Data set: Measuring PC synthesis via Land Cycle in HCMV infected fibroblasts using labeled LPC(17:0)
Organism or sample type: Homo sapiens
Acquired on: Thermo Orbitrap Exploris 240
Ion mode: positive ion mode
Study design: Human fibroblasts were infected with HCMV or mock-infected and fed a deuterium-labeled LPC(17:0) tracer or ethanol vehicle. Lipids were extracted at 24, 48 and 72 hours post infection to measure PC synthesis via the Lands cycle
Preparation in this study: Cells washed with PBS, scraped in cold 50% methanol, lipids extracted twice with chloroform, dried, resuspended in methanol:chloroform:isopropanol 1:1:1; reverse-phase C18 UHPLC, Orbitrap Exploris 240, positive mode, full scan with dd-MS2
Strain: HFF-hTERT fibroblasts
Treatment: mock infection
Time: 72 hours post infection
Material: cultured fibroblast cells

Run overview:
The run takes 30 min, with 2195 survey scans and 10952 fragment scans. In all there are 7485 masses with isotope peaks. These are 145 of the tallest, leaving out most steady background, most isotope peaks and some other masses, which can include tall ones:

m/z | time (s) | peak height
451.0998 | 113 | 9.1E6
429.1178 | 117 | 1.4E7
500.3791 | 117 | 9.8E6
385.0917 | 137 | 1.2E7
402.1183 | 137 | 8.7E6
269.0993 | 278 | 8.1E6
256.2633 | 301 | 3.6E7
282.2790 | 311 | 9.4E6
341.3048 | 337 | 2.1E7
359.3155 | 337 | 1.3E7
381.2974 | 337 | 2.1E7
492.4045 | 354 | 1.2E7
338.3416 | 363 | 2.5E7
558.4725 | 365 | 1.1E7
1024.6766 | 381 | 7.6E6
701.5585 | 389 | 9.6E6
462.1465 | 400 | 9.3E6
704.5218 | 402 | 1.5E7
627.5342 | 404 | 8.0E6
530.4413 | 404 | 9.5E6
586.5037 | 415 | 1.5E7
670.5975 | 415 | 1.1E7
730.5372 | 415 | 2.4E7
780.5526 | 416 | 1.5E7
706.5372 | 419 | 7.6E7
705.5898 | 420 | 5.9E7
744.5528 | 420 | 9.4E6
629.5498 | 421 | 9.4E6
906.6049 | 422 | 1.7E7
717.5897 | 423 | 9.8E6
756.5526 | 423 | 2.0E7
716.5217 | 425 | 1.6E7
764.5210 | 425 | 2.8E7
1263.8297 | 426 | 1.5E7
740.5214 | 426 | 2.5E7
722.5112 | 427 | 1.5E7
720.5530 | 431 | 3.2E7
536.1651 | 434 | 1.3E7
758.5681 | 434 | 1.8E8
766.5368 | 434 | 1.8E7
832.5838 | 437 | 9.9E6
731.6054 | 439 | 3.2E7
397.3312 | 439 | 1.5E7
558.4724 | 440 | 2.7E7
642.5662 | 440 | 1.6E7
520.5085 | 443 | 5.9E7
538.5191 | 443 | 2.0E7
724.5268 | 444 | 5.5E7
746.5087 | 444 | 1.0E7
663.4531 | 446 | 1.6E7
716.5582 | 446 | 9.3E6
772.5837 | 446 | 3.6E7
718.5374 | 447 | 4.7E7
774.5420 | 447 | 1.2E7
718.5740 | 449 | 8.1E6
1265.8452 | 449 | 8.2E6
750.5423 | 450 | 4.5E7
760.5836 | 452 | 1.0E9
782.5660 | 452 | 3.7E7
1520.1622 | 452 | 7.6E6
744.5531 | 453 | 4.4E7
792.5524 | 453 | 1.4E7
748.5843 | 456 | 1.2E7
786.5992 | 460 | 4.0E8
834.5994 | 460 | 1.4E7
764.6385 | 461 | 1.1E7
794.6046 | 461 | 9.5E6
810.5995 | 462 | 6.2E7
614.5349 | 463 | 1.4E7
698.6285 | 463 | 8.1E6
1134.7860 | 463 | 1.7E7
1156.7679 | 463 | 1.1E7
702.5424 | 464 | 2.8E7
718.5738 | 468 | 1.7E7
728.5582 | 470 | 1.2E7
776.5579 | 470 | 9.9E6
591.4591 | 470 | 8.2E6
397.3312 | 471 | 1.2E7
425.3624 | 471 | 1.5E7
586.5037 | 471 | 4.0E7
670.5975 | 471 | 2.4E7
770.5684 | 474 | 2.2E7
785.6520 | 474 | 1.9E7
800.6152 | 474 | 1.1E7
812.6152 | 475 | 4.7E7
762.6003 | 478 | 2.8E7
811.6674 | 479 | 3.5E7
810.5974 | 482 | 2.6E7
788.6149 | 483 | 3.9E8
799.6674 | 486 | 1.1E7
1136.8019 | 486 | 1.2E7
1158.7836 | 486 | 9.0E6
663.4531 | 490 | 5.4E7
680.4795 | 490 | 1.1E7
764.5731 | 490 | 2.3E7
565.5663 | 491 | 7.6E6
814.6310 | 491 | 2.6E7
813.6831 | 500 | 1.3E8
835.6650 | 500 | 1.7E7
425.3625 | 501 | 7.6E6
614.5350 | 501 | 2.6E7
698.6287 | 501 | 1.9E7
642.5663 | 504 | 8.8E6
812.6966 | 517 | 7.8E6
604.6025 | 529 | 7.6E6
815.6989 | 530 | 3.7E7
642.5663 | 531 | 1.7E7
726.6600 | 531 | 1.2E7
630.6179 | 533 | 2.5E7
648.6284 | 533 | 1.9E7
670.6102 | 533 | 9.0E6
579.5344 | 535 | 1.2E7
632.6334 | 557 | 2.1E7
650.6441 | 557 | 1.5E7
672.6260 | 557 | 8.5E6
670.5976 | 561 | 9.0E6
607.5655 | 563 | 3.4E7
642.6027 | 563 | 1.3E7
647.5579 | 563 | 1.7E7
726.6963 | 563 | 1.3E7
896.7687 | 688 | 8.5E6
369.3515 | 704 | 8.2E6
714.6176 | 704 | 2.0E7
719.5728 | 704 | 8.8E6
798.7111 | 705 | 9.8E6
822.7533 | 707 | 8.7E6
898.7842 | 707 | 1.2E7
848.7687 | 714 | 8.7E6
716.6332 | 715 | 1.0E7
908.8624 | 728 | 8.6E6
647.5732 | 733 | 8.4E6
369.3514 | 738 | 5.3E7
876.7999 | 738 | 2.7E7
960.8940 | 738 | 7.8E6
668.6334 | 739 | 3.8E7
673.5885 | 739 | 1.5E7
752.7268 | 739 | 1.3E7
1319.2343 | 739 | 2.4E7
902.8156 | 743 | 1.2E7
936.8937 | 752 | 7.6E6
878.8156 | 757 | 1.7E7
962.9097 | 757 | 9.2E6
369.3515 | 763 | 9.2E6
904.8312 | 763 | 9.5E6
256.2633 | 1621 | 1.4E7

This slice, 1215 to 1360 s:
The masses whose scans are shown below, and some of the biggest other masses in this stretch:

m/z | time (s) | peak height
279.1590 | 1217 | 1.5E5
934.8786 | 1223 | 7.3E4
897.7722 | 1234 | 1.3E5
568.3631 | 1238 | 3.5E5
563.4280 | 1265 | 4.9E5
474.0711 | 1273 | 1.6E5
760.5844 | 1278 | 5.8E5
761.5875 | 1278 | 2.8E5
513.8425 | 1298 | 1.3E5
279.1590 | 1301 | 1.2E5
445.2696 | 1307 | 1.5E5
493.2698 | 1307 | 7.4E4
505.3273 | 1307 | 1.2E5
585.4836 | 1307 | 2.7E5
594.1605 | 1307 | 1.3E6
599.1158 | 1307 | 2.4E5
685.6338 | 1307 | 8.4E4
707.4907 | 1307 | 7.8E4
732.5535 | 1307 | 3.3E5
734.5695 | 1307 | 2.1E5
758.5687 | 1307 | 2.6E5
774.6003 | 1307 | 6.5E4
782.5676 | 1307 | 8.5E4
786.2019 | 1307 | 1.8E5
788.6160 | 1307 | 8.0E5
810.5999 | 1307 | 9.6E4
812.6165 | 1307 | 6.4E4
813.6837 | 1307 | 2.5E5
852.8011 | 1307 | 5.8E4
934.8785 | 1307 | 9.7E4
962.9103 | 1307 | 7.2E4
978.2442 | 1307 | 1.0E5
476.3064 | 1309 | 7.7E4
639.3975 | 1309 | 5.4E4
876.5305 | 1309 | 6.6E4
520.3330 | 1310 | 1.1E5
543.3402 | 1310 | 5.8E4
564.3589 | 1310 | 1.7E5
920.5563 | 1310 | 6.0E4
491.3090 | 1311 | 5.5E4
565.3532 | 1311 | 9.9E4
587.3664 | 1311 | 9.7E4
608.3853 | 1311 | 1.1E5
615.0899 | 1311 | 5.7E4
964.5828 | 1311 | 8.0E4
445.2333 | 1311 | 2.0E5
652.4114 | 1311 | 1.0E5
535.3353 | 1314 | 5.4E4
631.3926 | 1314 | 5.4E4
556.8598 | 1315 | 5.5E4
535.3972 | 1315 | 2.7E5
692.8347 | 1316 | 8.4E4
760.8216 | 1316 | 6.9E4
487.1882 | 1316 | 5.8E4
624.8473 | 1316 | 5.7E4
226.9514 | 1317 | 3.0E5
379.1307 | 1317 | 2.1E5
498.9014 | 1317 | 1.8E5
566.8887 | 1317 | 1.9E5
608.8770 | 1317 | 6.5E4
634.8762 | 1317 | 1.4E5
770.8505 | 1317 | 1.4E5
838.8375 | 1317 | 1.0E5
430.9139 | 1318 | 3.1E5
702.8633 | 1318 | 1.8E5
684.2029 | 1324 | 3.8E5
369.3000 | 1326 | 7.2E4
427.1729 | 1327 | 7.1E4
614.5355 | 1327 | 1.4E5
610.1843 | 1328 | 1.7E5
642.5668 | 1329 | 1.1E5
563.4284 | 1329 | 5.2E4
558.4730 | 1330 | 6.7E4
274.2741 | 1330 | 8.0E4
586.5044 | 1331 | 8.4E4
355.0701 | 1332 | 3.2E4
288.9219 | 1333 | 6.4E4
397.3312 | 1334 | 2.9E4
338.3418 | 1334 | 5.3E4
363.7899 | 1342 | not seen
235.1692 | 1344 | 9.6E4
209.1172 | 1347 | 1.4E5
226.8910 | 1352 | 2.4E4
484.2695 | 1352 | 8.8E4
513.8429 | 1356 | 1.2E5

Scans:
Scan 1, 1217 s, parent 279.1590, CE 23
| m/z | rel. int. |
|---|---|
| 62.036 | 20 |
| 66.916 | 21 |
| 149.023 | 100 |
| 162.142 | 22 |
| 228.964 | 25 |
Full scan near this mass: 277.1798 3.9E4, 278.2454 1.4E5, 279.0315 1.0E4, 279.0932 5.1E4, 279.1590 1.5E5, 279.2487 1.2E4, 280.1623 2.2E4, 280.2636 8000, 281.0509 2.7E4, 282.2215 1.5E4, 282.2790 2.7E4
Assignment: The ion is C16H23O4+. Class: Benzene and substituted derivatives.
Assigned peaks:
149.023 C8H5O3+ loss of C8H18O
Candidates for C16H22O4 [M+H]+, with the chance of each:
Dibutyl phthalate, CCCCOC(=O)c1ccccc1C(=O)OCCCC 0.30
Diisobutyl phthalate, CC(C)COC(=O)c1ccccc1C(=O)OCC(C)C 0.05
Octyl hydrogen phthalate, CCCCCCCCOC(=O)c1ccccc1C(=O)O 0.04
other 0.61

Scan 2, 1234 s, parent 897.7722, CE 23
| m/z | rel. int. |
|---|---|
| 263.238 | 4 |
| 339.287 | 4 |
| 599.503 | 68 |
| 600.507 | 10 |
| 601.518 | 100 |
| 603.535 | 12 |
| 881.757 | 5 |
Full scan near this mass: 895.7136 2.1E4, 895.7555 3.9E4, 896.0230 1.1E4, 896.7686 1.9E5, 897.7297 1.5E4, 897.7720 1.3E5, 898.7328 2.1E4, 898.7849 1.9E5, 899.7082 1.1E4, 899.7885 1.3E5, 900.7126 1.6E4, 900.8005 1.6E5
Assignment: Tentative composition C57H102NO6+.

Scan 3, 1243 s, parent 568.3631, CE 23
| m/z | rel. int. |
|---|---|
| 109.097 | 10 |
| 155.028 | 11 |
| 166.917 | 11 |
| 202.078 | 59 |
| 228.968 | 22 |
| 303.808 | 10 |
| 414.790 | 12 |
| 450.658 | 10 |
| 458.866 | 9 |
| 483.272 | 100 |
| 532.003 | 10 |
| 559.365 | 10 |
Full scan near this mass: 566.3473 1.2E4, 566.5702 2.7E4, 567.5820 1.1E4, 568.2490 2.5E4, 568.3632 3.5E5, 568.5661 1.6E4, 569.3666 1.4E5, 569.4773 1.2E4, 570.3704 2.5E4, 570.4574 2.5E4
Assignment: Ranked ion formulas (unconfirmed): C34H50NO6+, score 0.19. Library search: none.

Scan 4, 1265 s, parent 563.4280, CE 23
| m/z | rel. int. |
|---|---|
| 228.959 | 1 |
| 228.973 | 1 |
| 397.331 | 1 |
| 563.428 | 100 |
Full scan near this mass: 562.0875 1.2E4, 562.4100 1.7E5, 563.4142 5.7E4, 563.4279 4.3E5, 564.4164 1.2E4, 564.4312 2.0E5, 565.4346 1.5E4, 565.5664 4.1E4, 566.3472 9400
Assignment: Tentative composition C32H60NaO6+.

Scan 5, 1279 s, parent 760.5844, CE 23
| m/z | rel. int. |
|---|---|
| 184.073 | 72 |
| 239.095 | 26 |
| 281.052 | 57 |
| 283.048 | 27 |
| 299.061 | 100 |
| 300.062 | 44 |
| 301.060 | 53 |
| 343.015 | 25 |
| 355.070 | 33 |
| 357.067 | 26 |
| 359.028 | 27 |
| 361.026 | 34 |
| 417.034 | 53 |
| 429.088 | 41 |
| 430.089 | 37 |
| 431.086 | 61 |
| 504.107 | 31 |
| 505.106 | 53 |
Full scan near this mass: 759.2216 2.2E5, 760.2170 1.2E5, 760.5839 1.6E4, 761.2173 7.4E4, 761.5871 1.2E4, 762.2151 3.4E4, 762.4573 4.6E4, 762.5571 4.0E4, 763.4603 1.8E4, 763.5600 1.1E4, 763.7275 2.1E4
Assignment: No formula scored well. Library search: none. The spectrum may be mixed.

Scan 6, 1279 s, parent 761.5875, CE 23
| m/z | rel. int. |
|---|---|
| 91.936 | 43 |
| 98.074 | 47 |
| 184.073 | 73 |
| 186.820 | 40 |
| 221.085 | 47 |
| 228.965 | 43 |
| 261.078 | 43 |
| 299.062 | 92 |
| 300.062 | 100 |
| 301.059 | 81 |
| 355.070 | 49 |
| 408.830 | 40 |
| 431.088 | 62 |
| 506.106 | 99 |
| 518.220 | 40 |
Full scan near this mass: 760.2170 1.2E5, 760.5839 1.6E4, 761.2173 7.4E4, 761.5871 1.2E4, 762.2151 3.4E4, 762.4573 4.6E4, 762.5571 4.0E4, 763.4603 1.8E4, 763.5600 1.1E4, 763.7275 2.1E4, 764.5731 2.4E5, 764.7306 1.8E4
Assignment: The ion is C42H83NO8P+. What was isolated is the M+1 isotope of that ion. The spectrum may be mixed.

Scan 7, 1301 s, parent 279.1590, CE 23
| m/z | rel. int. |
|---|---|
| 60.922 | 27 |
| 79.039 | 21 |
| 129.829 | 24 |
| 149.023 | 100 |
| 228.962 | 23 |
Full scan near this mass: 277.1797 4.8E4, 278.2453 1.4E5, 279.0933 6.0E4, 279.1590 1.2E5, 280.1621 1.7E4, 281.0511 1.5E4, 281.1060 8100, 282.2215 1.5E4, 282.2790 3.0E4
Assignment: The ion is C16H23O4+. Class: Benzene and substituted derivatives.
Assigned peaks:
79.039 C2H7O3+
149.023 C8H5O3+ loss of C8H18O
Candidates for C16H22O4 [M+H]+, with the chance of each:
Dibutyl phthalate, CCCCOC(=O)c1ccccc1C(=O)OCCCC 0.30
Diisobutyl phthalate, CC(C)COC(=O)c1ccccc1C(=O)OCC(C)C 0.04
Octyl hydrogen phthalate, CCCCCCCCOC(=O)c1ccccc1C(=O)O 0.04
other 0.62

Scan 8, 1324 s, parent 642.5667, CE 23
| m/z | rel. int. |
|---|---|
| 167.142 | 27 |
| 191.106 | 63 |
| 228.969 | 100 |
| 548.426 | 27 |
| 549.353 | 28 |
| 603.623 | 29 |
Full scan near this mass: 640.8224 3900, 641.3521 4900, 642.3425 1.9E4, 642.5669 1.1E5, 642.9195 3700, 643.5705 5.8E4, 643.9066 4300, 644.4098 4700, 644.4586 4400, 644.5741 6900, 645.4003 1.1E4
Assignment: Tentative composition C38H76NO6+. This scan alone may not settle the call. Some main peaks are unassigned, so the spectrum may be mixed.

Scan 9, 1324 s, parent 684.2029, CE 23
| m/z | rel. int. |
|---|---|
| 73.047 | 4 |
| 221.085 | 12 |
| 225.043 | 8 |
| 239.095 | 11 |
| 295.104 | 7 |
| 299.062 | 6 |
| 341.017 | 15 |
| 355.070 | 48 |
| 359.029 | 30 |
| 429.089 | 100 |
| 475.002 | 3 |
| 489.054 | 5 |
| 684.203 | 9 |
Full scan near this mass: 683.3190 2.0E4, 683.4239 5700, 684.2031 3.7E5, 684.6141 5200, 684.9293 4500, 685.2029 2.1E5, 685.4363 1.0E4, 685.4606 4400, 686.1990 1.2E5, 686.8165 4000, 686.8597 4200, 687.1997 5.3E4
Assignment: Reads as siloxane background ion.

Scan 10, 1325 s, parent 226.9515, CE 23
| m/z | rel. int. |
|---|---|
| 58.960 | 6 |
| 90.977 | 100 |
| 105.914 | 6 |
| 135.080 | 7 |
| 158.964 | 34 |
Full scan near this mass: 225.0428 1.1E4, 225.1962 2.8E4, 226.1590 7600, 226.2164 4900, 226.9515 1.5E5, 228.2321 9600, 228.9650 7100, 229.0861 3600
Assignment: Reads as salt cluster ion.

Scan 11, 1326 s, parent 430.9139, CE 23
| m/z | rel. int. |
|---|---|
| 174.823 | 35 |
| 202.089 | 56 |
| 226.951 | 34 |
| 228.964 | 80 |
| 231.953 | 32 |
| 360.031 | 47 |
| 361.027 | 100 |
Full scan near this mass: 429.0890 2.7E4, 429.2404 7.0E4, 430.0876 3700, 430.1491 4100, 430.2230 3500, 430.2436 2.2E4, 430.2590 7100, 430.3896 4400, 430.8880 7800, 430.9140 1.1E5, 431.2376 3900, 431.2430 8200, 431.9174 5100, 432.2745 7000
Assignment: Reads as salt cluster ion.

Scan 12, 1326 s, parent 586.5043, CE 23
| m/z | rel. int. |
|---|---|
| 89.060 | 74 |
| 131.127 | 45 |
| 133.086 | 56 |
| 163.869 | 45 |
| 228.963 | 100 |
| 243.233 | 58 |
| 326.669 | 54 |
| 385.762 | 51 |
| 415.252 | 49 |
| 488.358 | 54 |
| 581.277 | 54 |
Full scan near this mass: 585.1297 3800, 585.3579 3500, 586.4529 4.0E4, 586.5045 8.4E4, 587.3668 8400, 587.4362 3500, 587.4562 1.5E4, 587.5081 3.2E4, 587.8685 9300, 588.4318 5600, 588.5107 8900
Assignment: The ion is C34H68NO6+. This scan alone may not settle the call. Some main peaks are unassigned, so the spectrum may be mixed.

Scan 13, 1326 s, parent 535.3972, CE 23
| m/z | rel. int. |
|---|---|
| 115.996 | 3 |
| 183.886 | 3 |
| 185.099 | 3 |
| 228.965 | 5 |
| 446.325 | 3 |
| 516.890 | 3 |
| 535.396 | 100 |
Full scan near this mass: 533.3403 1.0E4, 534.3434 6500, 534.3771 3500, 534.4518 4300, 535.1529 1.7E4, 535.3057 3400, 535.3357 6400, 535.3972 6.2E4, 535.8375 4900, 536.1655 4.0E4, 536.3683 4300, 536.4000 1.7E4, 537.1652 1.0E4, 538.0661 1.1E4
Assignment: Tentative composition C30H56NaO6+. This ion alone may not settle the call.

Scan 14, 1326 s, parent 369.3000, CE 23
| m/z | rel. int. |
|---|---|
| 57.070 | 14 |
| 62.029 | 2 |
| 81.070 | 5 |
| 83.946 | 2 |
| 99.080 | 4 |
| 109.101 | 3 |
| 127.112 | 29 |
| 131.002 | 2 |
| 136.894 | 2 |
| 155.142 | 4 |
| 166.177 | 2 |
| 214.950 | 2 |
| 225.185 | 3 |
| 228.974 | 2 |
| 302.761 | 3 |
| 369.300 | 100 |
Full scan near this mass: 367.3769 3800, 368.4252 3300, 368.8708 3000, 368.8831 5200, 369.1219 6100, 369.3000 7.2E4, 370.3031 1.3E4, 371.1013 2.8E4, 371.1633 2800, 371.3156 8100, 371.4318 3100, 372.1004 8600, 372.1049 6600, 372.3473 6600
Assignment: Tentative composition C22H41O4+.
Assigned peaks:
57.070 C4H9+
81.070 C6H9+
99.080 C6H11O+
109.101 C8H13+
127.112 C8H15O+
155.142 C10H19O+
225.185 C14H25O2+ loss of C8H16O2
369.300 precursor

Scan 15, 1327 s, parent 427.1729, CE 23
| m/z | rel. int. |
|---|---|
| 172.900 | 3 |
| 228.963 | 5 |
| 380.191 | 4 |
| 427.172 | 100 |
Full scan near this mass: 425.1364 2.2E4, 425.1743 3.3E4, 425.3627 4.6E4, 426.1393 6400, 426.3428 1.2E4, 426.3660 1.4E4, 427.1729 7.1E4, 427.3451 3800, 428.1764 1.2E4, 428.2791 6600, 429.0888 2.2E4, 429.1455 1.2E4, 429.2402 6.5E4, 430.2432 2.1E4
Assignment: Tentative composition C22H28NaO7+. This ion alone may not settle the call.

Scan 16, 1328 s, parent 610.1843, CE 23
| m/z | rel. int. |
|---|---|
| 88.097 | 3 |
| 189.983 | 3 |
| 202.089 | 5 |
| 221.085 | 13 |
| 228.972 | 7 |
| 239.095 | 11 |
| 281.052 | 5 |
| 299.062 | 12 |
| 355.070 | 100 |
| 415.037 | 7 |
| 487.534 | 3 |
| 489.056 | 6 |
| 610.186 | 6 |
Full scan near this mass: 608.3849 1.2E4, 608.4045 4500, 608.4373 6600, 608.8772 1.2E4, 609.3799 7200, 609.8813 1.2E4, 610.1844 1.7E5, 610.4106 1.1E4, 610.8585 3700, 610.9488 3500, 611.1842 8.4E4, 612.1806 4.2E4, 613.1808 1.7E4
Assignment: Reads as siloxane background ion.

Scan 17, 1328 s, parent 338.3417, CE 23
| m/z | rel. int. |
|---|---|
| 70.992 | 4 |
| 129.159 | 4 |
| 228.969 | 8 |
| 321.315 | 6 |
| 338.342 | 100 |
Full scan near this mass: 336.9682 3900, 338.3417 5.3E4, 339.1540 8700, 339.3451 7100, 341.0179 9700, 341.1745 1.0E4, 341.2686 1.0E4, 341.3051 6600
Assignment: Tentative composition C22H44NO+.

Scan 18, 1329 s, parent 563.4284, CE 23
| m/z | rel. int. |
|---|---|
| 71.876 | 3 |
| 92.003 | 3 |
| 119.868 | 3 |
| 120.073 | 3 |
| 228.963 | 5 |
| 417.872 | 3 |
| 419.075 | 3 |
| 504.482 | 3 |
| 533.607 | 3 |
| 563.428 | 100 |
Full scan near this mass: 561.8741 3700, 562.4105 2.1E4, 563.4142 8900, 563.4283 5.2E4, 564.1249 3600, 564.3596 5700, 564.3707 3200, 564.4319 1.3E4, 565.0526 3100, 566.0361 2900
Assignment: The ion is C32H60NaO6+. This ion alone may not settle the call.

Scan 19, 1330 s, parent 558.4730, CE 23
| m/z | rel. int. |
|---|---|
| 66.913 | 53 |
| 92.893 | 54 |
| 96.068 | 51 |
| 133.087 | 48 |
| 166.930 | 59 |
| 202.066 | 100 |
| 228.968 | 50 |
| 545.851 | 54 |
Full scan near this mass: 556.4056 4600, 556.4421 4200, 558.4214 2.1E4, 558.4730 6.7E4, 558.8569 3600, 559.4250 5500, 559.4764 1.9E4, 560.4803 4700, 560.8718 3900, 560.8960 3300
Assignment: The ion is C32H64NO6+. This scan alone may not settle the call. Some main peaks are unassigned, so the spectrum may be mixed.

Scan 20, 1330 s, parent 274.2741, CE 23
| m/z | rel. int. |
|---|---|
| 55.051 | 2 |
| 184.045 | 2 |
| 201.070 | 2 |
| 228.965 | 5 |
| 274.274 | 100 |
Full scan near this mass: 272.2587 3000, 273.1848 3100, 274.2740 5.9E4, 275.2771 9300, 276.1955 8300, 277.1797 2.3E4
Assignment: Tentative composition C16H36NO2+. This scan alone may not settle the call.

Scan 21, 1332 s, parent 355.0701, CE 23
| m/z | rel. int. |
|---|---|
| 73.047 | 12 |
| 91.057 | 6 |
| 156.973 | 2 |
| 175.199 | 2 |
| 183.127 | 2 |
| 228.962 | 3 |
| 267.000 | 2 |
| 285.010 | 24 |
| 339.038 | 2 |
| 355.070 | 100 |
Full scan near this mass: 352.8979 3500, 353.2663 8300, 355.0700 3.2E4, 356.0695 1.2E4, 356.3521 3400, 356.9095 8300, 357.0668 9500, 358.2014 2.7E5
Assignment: Reads as siloxane background ion.

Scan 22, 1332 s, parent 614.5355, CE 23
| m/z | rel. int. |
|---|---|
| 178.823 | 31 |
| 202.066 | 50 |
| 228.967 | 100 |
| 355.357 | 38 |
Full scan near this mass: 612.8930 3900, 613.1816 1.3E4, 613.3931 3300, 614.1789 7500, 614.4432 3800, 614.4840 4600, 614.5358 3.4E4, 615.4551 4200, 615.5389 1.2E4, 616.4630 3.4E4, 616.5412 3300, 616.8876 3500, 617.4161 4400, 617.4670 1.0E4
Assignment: The ion is C36H72NO6+. This scan alone may not settle the call. Some main peaks are unassigned, so the spectrum may be mixed.

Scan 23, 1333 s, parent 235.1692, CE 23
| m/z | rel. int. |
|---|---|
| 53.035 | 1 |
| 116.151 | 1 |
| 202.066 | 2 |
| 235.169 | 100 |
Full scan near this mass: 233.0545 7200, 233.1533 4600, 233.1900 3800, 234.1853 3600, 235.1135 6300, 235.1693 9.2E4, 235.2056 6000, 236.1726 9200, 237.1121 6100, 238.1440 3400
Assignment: Tentative composition C15H23O2+.

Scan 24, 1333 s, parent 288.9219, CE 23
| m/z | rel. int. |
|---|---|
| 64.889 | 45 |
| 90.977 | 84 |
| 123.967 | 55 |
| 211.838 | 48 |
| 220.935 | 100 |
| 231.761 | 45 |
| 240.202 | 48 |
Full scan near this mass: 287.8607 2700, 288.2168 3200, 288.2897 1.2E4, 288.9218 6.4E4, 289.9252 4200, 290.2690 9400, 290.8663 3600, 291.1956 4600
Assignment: Reads as inorganic or metal-containing ion.

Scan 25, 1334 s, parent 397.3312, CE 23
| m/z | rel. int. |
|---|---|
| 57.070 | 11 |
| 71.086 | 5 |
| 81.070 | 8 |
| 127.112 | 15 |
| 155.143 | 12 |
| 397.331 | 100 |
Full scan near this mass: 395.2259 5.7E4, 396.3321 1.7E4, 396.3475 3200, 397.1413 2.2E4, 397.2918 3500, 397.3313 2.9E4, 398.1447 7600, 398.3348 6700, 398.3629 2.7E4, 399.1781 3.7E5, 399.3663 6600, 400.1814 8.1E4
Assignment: The ion is C24H45O4+.
Assigned peaks:
57.070 C4H9+
71.086 C5H11+
81.070 C6H9+
127.112 C8H15O+
155.143 C10H19O+
397.331 precursor
Candidates for C24H46O5 [M+H-H2O]+, with the chance of each:
[2-(hydroxymethyl)-2-(octanoyloxymethyl)butyl] decanoate, CCCCCCCCCC(=O)OCC(CC)(CO)COC(=O)CCCCCCC 0.18
other 0.82

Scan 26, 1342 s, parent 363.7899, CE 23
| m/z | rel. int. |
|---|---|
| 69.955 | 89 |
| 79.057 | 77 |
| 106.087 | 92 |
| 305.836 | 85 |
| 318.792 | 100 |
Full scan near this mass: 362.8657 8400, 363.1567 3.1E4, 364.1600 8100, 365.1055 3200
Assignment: Reads as inorganic or metal-containing ion.

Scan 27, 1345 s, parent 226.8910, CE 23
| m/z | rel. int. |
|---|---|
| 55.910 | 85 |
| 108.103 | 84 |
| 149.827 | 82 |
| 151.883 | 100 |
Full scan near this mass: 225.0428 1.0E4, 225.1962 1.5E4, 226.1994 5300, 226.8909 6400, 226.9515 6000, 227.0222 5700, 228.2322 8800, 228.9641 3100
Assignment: Reads as inorganic or metal-containing ion. The spectrum may be mixed.

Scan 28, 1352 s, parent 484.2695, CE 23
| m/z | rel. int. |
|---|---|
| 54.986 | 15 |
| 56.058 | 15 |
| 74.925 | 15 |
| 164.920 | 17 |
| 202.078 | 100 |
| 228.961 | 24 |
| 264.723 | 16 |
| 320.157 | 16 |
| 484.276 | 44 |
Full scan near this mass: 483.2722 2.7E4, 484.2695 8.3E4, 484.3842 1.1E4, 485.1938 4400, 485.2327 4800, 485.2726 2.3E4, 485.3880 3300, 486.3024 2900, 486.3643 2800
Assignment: Ranked ion formulas (unconfirmed): C28H38NO6+, score 0.17. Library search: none.

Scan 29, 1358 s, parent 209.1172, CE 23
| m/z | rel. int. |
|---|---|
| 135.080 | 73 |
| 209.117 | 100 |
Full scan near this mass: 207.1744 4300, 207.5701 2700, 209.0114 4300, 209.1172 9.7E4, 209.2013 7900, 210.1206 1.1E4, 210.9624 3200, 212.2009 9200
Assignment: The ion is C12H17O3+.
Assigned peaks:
135.080 C9H11O+ loss of C3H6O2
209.117 precursor

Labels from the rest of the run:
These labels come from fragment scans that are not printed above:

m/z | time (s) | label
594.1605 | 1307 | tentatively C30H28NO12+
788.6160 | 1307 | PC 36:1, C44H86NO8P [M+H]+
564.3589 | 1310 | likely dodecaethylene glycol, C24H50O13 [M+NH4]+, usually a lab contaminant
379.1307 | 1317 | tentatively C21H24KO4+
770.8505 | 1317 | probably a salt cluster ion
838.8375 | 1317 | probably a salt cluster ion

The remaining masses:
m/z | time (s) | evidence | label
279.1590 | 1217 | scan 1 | C16H23O4+
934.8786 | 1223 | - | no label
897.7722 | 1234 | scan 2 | perhaps an isotope peak of C57H102NO6+
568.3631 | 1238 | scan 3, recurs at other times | no label (perhaps background, or a peak's tail)
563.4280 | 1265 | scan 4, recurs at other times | tentatively C32H60NaO6+ (perhaps background, or a peak's tail)
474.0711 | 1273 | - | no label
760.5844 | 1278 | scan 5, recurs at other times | no label (perhaps background, or a peak's tail)
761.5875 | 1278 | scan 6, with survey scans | probably an isotope peak of 760.5844
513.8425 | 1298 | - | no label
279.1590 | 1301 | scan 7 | C16H23O4+
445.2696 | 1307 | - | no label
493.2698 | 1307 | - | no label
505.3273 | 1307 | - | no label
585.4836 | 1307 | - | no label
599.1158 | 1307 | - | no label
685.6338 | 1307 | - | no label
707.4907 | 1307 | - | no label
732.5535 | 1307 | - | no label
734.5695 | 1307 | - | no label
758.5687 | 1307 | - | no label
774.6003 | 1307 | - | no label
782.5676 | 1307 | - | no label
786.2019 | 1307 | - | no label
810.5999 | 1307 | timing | probably [M+Na]+ of the molecule that gives 788.6160 (PC 36:1)
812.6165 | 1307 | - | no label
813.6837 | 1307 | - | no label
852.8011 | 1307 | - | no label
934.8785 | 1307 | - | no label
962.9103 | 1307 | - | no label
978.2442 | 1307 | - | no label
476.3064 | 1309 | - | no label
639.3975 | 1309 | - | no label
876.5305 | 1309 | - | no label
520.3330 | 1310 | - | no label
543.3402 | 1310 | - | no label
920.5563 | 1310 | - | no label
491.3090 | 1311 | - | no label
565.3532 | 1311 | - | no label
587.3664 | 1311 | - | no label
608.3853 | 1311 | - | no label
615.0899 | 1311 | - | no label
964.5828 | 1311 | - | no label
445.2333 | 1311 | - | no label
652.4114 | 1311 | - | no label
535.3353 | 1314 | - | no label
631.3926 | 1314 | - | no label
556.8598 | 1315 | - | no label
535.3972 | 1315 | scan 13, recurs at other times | tentatively C30H56NaO6+ (perhaps background, or a peak's tail)
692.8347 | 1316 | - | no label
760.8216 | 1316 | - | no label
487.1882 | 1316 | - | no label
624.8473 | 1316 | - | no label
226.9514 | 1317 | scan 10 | probably a salt cluster ion
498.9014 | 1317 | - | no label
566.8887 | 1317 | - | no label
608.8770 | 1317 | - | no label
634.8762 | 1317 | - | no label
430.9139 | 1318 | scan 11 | probably a salt cluster ion
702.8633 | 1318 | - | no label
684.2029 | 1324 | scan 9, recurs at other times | probably a siloxane background ion (perhaps background, or a peak's tail)
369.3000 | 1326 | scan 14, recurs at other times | tentatively C22H41O4+ (perhaps background, or a peak's tail)
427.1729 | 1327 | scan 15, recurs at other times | tentatively C22H28NaO7+ (perhaps background, or a peak's tail)
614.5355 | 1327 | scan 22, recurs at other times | probably C36H72NO6+ (the spectrum may be mixed) (perhaps background, or a peak's tail)
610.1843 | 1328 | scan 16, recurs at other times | probably a siloxane background ion (perhaps background, or a peak's tail)
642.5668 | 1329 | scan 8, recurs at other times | tentatively C38H76NO6+ (the spectrum may be mixed) (perhaps background, or a peak's tail)
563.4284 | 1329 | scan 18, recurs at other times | probably C32H60NaO6+ (perhaps background, or a peak's tail)
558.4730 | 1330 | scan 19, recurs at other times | probably C32H64NO6+ (the spectrum may be mixed) (perhaps background, or a peak's tail)
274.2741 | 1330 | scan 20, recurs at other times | tentatively C16H36NO2+ (perhaps background, or a peak's tail)
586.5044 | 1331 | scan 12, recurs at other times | probably C34H68NO6+ (the spectrum may be mixed) (perhaps background, or a peak's tail)
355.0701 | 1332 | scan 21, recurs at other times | probably a siloxane background ion (perhaps background, or a peak's tail)
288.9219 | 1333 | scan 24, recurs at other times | probably an inorganic or metal-containing ion (perhaps background, or a peak's tail)
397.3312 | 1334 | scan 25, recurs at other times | C24H45O4+ (perhaps background, or a peak's tail)
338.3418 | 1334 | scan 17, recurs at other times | tentatively C22H44NO+ (perhaps background, or a peak's tail)
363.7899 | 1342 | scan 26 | probably an inorganic or metal-containing ion (not in the survey scan, so doubtful)
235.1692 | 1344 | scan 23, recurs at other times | tentatively C15H23O2+ (perhaps background, or a peak's tail)
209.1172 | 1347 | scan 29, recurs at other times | C12H17O3+ (perhaps background, or a peak's tail)
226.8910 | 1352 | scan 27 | probably an inorganic or metal-containing ion
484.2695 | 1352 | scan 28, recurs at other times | no label (perhaps background, or a peak's tail)
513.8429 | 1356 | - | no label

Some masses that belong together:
- At 1307 s, 2 masses probably come from one molecule, PC 36:1 (C44H86NO8P): 788.6160 [M+H]+ and 810.5999 [M+Na]+.